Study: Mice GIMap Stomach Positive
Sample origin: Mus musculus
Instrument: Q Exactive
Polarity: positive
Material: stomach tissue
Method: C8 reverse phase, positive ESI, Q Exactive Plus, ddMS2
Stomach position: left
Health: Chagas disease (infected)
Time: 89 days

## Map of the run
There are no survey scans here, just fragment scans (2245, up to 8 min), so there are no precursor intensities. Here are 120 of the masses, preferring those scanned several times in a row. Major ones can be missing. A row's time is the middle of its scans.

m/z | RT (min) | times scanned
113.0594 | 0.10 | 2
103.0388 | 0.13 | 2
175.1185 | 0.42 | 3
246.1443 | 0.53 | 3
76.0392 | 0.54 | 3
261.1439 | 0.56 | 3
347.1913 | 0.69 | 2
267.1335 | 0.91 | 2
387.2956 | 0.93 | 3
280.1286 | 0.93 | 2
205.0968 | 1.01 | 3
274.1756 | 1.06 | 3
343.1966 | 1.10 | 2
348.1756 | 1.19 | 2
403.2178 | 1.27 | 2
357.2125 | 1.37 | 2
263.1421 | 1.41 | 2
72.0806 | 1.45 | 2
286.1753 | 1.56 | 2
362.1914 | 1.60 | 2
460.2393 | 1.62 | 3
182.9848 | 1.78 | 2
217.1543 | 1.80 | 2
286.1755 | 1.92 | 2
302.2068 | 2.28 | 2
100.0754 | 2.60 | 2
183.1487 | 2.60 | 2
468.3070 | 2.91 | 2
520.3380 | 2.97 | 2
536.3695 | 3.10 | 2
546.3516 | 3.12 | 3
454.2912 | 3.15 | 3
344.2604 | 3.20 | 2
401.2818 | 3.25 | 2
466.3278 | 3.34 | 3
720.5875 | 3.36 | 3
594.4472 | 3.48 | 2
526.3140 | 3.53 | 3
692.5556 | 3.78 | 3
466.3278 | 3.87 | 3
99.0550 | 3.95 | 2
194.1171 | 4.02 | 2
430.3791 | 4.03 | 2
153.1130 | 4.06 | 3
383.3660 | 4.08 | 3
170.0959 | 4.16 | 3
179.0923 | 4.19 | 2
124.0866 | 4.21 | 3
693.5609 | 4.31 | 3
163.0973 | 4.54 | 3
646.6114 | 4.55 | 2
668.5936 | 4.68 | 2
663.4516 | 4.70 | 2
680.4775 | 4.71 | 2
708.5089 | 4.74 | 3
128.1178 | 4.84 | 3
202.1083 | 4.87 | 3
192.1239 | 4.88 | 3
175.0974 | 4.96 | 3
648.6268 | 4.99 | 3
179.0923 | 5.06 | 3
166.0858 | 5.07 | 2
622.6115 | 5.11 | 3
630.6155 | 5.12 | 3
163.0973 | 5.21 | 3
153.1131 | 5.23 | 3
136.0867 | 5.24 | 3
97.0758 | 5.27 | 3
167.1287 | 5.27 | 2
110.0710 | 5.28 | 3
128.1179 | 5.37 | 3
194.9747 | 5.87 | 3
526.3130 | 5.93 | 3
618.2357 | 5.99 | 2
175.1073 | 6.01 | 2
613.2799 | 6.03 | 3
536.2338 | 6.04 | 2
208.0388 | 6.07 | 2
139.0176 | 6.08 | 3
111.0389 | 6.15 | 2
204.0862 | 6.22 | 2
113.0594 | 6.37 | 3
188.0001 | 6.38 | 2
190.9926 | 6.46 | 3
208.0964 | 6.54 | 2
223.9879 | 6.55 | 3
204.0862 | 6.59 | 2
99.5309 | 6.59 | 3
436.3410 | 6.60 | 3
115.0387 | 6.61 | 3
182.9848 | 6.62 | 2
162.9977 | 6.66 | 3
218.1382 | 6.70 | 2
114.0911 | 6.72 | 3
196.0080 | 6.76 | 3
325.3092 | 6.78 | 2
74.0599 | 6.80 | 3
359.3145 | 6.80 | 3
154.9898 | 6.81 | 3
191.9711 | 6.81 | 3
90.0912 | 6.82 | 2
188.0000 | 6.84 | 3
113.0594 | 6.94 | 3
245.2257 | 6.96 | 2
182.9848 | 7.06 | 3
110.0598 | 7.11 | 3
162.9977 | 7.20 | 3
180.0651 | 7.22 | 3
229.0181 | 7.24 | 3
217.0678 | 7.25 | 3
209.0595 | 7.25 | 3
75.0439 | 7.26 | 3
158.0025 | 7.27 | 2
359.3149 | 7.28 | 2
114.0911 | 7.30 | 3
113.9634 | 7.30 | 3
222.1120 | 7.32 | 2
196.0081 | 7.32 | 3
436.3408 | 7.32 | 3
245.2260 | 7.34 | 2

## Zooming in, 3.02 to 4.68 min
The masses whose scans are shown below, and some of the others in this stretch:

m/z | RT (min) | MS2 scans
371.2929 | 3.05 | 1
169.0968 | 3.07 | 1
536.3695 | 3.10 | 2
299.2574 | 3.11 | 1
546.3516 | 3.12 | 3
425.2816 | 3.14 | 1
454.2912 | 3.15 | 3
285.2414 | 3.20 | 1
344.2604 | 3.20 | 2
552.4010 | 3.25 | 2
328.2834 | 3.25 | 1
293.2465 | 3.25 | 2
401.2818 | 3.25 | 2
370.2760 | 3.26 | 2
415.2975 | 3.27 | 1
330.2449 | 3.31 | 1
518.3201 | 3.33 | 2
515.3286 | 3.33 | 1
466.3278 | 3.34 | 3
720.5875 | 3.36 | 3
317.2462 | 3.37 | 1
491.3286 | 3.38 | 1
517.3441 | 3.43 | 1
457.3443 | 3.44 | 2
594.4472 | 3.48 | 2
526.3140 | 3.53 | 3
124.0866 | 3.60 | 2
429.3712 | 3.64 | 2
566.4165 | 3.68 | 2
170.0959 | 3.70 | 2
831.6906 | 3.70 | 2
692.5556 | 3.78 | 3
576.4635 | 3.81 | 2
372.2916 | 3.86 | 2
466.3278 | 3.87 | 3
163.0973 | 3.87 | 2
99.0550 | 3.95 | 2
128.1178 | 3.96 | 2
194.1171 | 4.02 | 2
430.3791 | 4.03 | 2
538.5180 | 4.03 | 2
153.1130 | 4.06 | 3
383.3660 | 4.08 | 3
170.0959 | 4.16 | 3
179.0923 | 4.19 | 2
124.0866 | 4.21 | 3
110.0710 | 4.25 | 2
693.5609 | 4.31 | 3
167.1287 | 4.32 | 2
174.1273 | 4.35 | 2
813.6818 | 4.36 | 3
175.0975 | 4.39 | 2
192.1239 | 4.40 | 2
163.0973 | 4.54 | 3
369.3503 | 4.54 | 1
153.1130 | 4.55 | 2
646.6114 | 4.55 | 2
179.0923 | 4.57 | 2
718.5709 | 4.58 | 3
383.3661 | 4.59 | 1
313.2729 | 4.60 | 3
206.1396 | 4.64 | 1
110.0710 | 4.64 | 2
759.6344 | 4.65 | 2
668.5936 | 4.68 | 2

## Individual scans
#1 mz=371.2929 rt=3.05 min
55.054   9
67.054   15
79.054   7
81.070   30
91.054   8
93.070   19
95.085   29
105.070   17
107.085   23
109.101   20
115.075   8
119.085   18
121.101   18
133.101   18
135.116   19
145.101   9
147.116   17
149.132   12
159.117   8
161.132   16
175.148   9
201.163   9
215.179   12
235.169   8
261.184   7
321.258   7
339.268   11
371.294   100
Ion formula C25H39O2+; adduct and structure open. Estimated probability 1.00. Likely class: Steroids and steroid derivatives.

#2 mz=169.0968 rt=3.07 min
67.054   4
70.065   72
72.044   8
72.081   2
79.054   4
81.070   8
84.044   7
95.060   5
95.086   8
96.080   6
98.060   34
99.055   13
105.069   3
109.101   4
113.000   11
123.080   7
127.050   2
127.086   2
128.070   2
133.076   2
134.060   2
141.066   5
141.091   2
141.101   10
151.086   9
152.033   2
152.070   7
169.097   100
C8H13N2O2+; most likely C8H12N2O2 as [M+H]+. No structure assigned. Estimated probability 0.73.
Candidates for C8H12N2O2 [M+H]+, with the chance of each: Cyclo(-Ala-Pro), CC1N=C(O)C2CCCN2C1=O (37%) | 3-methyl-6-prop-2-enylpiperazine-2,5-dione, C=CCC1NC(=O)C(C)NC1=O (3%) | other (60%)

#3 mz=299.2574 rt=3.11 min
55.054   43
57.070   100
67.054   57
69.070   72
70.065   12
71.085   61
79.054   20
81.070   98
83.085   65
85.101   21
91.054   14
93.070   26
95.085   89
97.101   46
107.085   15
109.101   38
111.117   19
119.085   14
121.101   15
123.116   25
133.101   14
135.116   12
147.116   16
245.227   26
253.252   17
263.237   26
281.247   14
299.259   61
Level 2: 9,10-Dihydroxystearic acid | C18H36O4 | [M+H-H2O]+ | C(C)CCCCCCC(O)C(O)CCCCCCCC(=O)O Shorthand FA 18:0;O2. The spectrum does not place double bonds or branches. Class: Lipids and lipid-like molecules > Fatty Acyls.

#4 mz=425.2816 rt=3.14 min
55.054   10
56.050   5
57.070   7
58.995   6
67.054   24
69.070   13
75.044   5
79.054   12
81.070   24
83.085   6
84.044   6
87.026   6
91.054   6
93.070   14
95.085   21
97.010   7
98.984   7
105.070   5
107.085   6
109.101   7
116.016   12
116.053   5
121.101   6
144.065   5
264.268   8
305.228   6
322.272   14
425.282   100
Formula C23H40N2O3S ([M+H]+), rings plus double bonds: 5. No structure assigned.

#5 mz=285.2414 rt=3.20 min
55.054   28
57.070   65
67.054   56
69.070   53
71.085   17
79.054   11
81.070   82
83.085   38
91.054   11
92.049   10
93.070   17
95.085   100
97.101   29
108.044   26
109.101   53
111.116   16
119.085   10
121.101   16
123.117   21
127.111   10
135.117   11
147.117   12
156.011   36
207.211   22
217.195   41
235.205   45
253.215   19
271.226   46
Level 3: related to the [M+H]+ ion of Nephrosteranic acid, CCCCCCCCCCCC1OC(=O)C(C)C1C(=O)O, with +H2 -O (-13.9793 Da). Formula C17H32O3, [M+H]+. The formula is firmer than the structure.

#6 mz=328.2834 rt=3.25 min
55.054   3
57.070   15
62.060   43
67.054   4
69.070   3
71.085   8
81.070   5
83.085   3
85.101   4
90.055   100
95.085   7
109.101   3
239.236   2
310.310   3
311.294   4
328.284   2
C19H38NO3+; most likely C19H37NO3 as [M+H]+. No structure assigned. Estimated probability 0.97. Likely class: Carboxylic acids and derivatives.
Candidates for C19H37NO3 [M+H]+, with the chance of each: Ala-C16:0, CCCCCCCCCCCCCCCC(=O)NC(C)C(=O)O (27%) | C16:0-NAGME, CCCCCCCCCCCCCCCC(=O)NCC(=O)OC (5%) | other (68%)

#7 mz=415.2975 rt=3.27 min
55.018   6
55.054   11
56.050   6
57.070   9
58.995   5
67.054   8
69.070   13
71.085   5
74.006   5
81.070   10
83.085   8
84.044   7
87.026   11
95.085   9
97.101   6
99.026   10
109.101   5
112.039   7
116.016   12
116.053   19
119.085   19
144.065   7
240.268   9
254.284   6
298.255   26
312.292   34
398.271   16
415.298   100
C22H43N2O3S+; most likely C22H42N2O3S as [M+H]+. No structure assigned. Estimated probability 0.73.
Candidates for C22H42N2O3S [M+H]+, with the chance of each: CCCCCCCCCCCCCCCC1NC(C(=O)NC(C)C(=O)O)CS1 (in silico) (17%) | other (83%)

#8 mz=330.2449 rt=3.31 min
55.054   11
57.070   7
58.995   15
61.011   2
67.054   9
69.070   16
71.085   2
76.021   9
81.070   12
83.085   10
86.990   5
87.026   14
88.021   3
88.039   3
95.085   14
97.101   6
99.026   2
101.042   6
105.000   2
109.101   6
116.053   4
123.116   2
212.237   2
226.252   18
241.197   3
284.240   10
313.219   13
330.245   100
C18H36NO2S+; most likely C18H35NO2S as [M+H]+. No structure assigned. Estimated probability 0.97. Likely class: Carboxylic acids and derivatives.
Candidates for C18H35NO2S [M+H]+, with the chance of each: CCCCCCCCCCCCCCC1NC(C(=O)O)CS1 (in silico) (21%) | other (79%)

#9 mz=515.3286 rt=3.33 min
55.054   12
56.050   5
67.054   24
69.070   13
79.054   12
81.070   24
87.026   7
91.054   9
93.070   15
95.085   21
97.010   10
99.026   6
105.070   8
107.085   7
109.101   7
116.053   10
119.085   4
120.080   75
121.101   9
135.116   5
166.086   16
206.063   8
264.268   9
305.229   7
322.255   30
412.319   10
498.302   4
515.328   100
Ion formula probably C30H47N2O3S+. Estimated probability 0.79.

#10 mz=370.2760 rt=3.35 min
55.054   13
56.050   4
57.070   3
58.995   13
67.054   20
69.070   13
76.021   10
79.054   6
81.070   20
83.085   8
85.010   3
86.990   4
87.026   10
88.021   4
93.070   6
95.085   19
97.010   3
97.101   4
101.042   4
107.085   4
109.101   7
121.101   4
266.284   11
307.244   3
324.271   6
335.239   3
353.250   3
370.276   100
Ion formula probably C21H40NO2S+. Estimated probability 0.66.
Candidates for C21H39NO2S [M+H]+, with the chance of each: CCCCCCCCC=CCCCCCCCC1NC(C(=O)O)CS1 (in silico) (16%) | other (84%)

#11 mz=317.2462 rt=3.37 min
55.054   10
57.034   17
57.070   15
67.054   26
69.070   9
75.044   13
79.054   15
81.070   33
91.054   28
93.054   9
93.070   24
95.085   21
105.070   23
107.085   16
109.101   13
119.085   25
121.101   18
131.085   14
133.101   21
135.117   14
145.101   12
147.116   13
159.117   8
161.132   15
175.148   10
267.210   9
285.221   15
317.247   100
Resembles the [M+H-H2O]+ spectrum of FA 20:4;O (m/z 303.2319); the precursor differs by +CH2. That gives C21H33O2+. Reads as one more CH2 (methylated form or homolog). Treat the relationship as a lead only.

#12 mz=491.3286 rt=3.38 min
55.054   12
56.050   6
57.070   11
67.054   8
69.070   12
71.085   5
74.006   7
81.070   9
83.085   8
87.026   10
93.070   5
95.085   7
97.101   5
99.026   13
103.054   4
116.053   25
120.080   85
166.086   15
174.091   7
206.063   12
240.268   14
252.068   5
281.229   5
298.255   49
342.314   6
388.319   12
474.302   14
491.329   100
C28H47N2O3S+; most likely C28H46N2O3S as [M+H]+. No structure assigned. Estimated probability 0.92. Likely class: Carboxylic acids and derivatives.
Candidates for C28H46N2O3S [M+H]+, with the chance of each: CCCCCCCCCCCCCCCC1NC(C(=O)NC(Cc2ccccc2)C(=O)O)CS1 (in silico) (17%) | other (83%)

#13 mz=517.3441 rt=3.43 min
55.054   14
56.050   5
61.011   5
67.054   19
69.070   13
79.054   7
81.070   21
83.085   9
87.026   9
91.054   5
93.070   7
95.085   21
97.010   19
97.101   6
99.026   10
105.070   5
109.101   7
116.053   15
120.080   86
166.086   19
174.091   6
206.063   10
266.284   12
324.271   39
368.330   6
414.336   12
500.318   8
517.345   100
C30H49N2O3S+; most likely C30H48N2O3S as [M+H]+. No structure assigned. Estimated probability 0.82. Likely class: Carboxylic acids and derivatives.
Candidates for C30H48N2O3S [M+H]+, with the chance of each: CCCCCCCCC=CCCCCCCCC1NC(C(=O)NC(Cc2ccccc2)C(=O)O)CS1 (in silico) (13%) | other (87%)

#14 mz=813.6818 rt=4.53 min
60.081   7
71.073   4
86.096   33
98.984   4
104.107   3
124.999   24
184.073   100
Lipid: SM 42:2;O2 (C47H93N2O6P, [M+H]+). Only the total of carbons and double bonds is known.

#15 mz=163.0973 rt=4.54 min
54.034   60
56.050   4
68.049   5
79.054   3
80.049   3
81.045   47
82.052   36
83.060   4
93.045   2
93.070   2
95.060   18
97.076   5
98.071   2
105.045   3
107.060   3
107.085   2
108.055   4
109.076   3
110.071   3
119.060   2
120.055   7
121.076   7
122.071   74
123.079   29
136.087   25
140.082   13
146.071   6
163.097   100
Ion formula C8H11N4+; adduct and structure open. Estimated probability 1.00.

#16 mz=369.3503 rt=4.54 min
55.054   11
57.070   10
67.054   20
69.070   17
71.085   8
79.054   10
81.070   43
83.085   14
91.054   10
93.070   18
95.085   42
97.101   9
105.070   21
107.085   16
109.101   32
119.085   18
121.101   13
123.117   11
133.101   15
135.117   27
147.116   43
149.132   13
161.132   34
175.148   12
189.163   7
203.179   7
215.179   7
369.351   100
Ion formula C27H45+; adduct and structure open. Estimated probability 1.00. Likely class: Steroids and steroid derivatives.

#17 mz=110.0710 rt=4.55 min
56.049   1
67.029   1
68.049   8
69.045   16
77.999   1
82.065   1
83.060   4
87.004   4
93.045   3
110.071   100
Ion formula C5H8N3+; adduct and structure open. Estimated probability 1.00.

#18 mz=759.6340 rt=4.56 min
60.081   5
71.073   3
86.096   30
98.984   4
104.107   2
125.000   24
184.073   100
[M+H]+ of SM 38:1;O2, C43H87N2O6P (rule-based lipid annotation).

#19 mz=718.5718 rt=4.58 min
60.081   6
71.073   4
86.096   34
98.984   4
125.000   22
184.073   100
Lipid: PC O-32:1 (C40H80NO7P, [M+H]+).

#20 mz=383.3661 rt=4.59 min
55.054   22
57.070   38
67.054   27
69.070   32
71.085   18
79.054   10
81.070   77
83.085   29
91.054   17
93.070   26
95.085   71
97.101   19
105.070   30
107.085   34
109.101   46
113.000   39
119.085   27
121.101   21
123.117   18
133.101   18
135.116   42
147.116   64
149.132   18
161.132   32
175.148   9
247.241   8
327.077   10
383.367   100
Ion formula C28H47+; adduct and structure open. Estimated probability 1.00. Likely class: Steroids and steroid derivatives.
Candidates, with the chance of each: Campesterol, CC(C)C(C)CCC(C)C1CCC2C3CC=C4CC(O)CCC4(C)C3CCC12C as [M+H-H2O]+ (26%) | 6alpha-hydroxycampestanol, CC(C)C(C)CCC(C)C1CCC2C3CC(O)C4CC(O)CCC4(C)C3CCC12C as [M+H-2H2O]+ (4%) | other (70%)

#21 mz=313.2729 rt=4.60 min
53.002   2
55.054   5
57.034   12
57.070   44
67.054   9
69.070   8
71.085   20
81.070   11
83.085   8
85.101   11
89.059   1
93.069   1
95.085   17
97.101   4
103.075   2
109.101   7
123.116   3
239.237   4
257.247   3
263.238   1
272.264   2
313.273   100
Ion formula C19H37O3+; adduct and structure open. Estimated probability 1.00. Likely class: Glycerolipids.

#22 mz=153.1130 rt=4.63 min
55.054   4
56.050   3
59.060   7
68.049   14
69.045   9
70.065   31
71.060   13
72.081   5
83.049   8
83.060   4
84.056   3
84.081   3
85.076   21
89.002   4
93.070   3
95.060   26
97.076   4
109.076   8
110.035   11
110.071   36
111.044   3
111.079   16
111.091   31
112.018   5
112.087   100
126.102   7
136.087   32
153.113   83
Ion formula C7H13N4+; adduct and structure open. Estimated probability 0.99.

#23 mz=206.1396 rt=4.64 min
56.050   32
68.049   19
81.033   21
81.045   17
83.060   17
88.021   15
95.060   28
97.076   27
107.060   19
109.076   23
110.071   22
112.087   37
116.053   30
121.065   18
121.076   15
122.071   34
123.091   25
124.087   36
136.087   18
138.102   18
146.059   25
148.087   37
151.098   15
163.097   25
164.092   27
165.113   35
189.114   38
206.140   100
Ion formula probably C10H16N5+. Estimated probability 0.69.

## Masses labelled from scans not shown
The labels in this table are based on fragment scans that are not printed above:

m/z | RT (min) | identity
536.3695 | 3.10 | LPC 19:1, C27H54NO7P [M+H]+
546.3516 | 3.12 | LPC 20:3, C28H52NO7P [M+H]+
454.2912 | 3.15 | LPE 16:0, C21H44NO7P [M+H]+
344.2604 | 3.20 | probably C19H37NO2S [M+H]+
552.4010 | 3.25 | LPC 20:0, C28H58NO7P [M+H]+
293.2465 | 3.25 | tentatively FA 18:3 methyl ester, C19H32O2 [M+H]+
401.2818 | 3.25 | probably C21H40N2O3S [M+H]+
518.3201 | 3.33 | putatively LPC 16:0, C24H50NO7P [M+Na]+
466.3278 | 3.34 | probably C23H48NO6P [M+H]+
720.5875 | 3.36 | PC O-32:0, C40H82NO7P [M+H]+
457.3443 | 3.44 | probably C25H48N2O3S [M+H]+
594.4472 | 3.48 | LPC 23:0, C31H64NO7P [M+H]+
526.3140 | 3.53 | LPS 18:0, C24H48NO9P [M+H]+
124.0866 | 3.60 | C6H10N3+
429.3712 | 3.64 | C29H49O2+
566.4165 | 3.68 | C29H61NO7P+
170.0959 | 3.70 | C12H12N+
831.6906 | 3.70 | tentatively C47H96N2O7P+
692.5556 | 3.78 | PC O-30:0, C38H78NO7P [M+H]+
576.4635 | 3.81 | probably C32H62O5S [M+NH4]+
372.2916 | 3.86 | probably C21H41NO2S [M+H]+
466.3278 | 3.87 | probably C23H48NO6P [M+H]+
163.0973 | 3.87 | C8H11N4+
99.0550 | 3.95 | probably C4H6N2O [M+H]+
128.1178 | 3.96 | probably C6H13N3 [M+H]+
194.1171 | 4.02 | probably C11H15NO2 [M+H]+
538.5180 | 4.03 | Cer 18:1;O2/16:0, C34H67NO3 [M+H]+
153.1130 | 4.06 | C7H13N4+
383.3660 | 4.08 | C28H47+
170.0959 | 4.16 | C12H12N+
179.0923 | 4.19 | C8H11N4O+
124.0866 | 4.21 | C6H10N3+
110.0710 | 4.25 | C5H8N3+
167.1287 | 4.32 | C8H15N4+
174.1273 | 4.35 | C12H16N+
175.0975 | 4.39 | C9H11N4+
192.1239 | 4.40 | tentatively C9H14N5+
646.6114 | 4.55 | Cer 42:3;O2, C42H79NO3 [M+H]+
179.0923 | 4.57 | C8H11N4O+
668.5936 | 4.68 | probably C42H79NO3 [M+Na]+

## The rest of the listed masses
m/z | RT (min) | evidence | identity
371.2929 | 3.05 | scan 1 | C25H39O2+
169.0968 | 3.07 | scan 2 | probably C8H12N2O2 [M+H]+
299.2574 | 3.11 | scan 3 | putatively 9,10-Dihydroxystearic acid or an isomer, C18H36O4 [M+H-H2O]+
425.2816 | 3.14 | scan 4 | probably C23H40N2O3S [M+H]+
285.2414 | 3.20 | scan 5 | probably C17H32O3 [M+H]+
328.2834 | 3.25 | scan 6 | probably C19H37NO3 [M+H]+
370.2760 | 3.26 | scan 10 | tentatively C21H40NO2S+
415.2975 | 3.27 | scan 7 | probably C22H42N2O3S [M+H]+
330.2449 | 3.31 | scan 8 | probably C18H35NO2S [M+H]+
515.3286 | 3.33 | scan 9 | tentatively C30H47N2O3S+
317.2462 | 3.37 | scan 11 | C21H33O2+
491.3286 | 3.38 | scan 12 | probably C28H46N2O3S [M+H]+
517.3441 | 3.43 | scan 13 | probably C30H48N2O3S [M+H]+
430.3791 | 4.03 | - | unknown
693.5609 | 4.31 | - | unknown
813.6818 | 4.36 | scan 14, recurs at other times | SM 42:2;O2, C47H93N2O6P [M+H]+ (perhaps background, or a peak's tail)
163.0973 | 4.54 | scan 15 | C8H11N4+
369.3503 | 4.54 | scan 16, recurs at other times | C27H45+ (perhaps background, or a peak's tail)
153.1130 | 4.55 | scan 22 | C7H13N4+
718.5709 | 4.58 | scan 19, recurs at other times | PC O-32:1, C40H80NO7P [M+H]+ (perhaps background, or a peak's tail)
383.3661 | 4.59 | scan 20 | C28H47+
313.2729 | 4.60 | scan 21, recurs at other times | C19H37O3+ (perhaps background, or a peak's tail)
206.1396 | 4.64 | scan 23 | tentatively C10H16N5+
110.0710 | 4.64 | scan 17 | C5H8N3+
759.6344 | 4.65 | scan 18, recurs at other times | SM 38:1;O2, C43H87N2O6P [M+H]+ (perhaps background, or a peak's tail)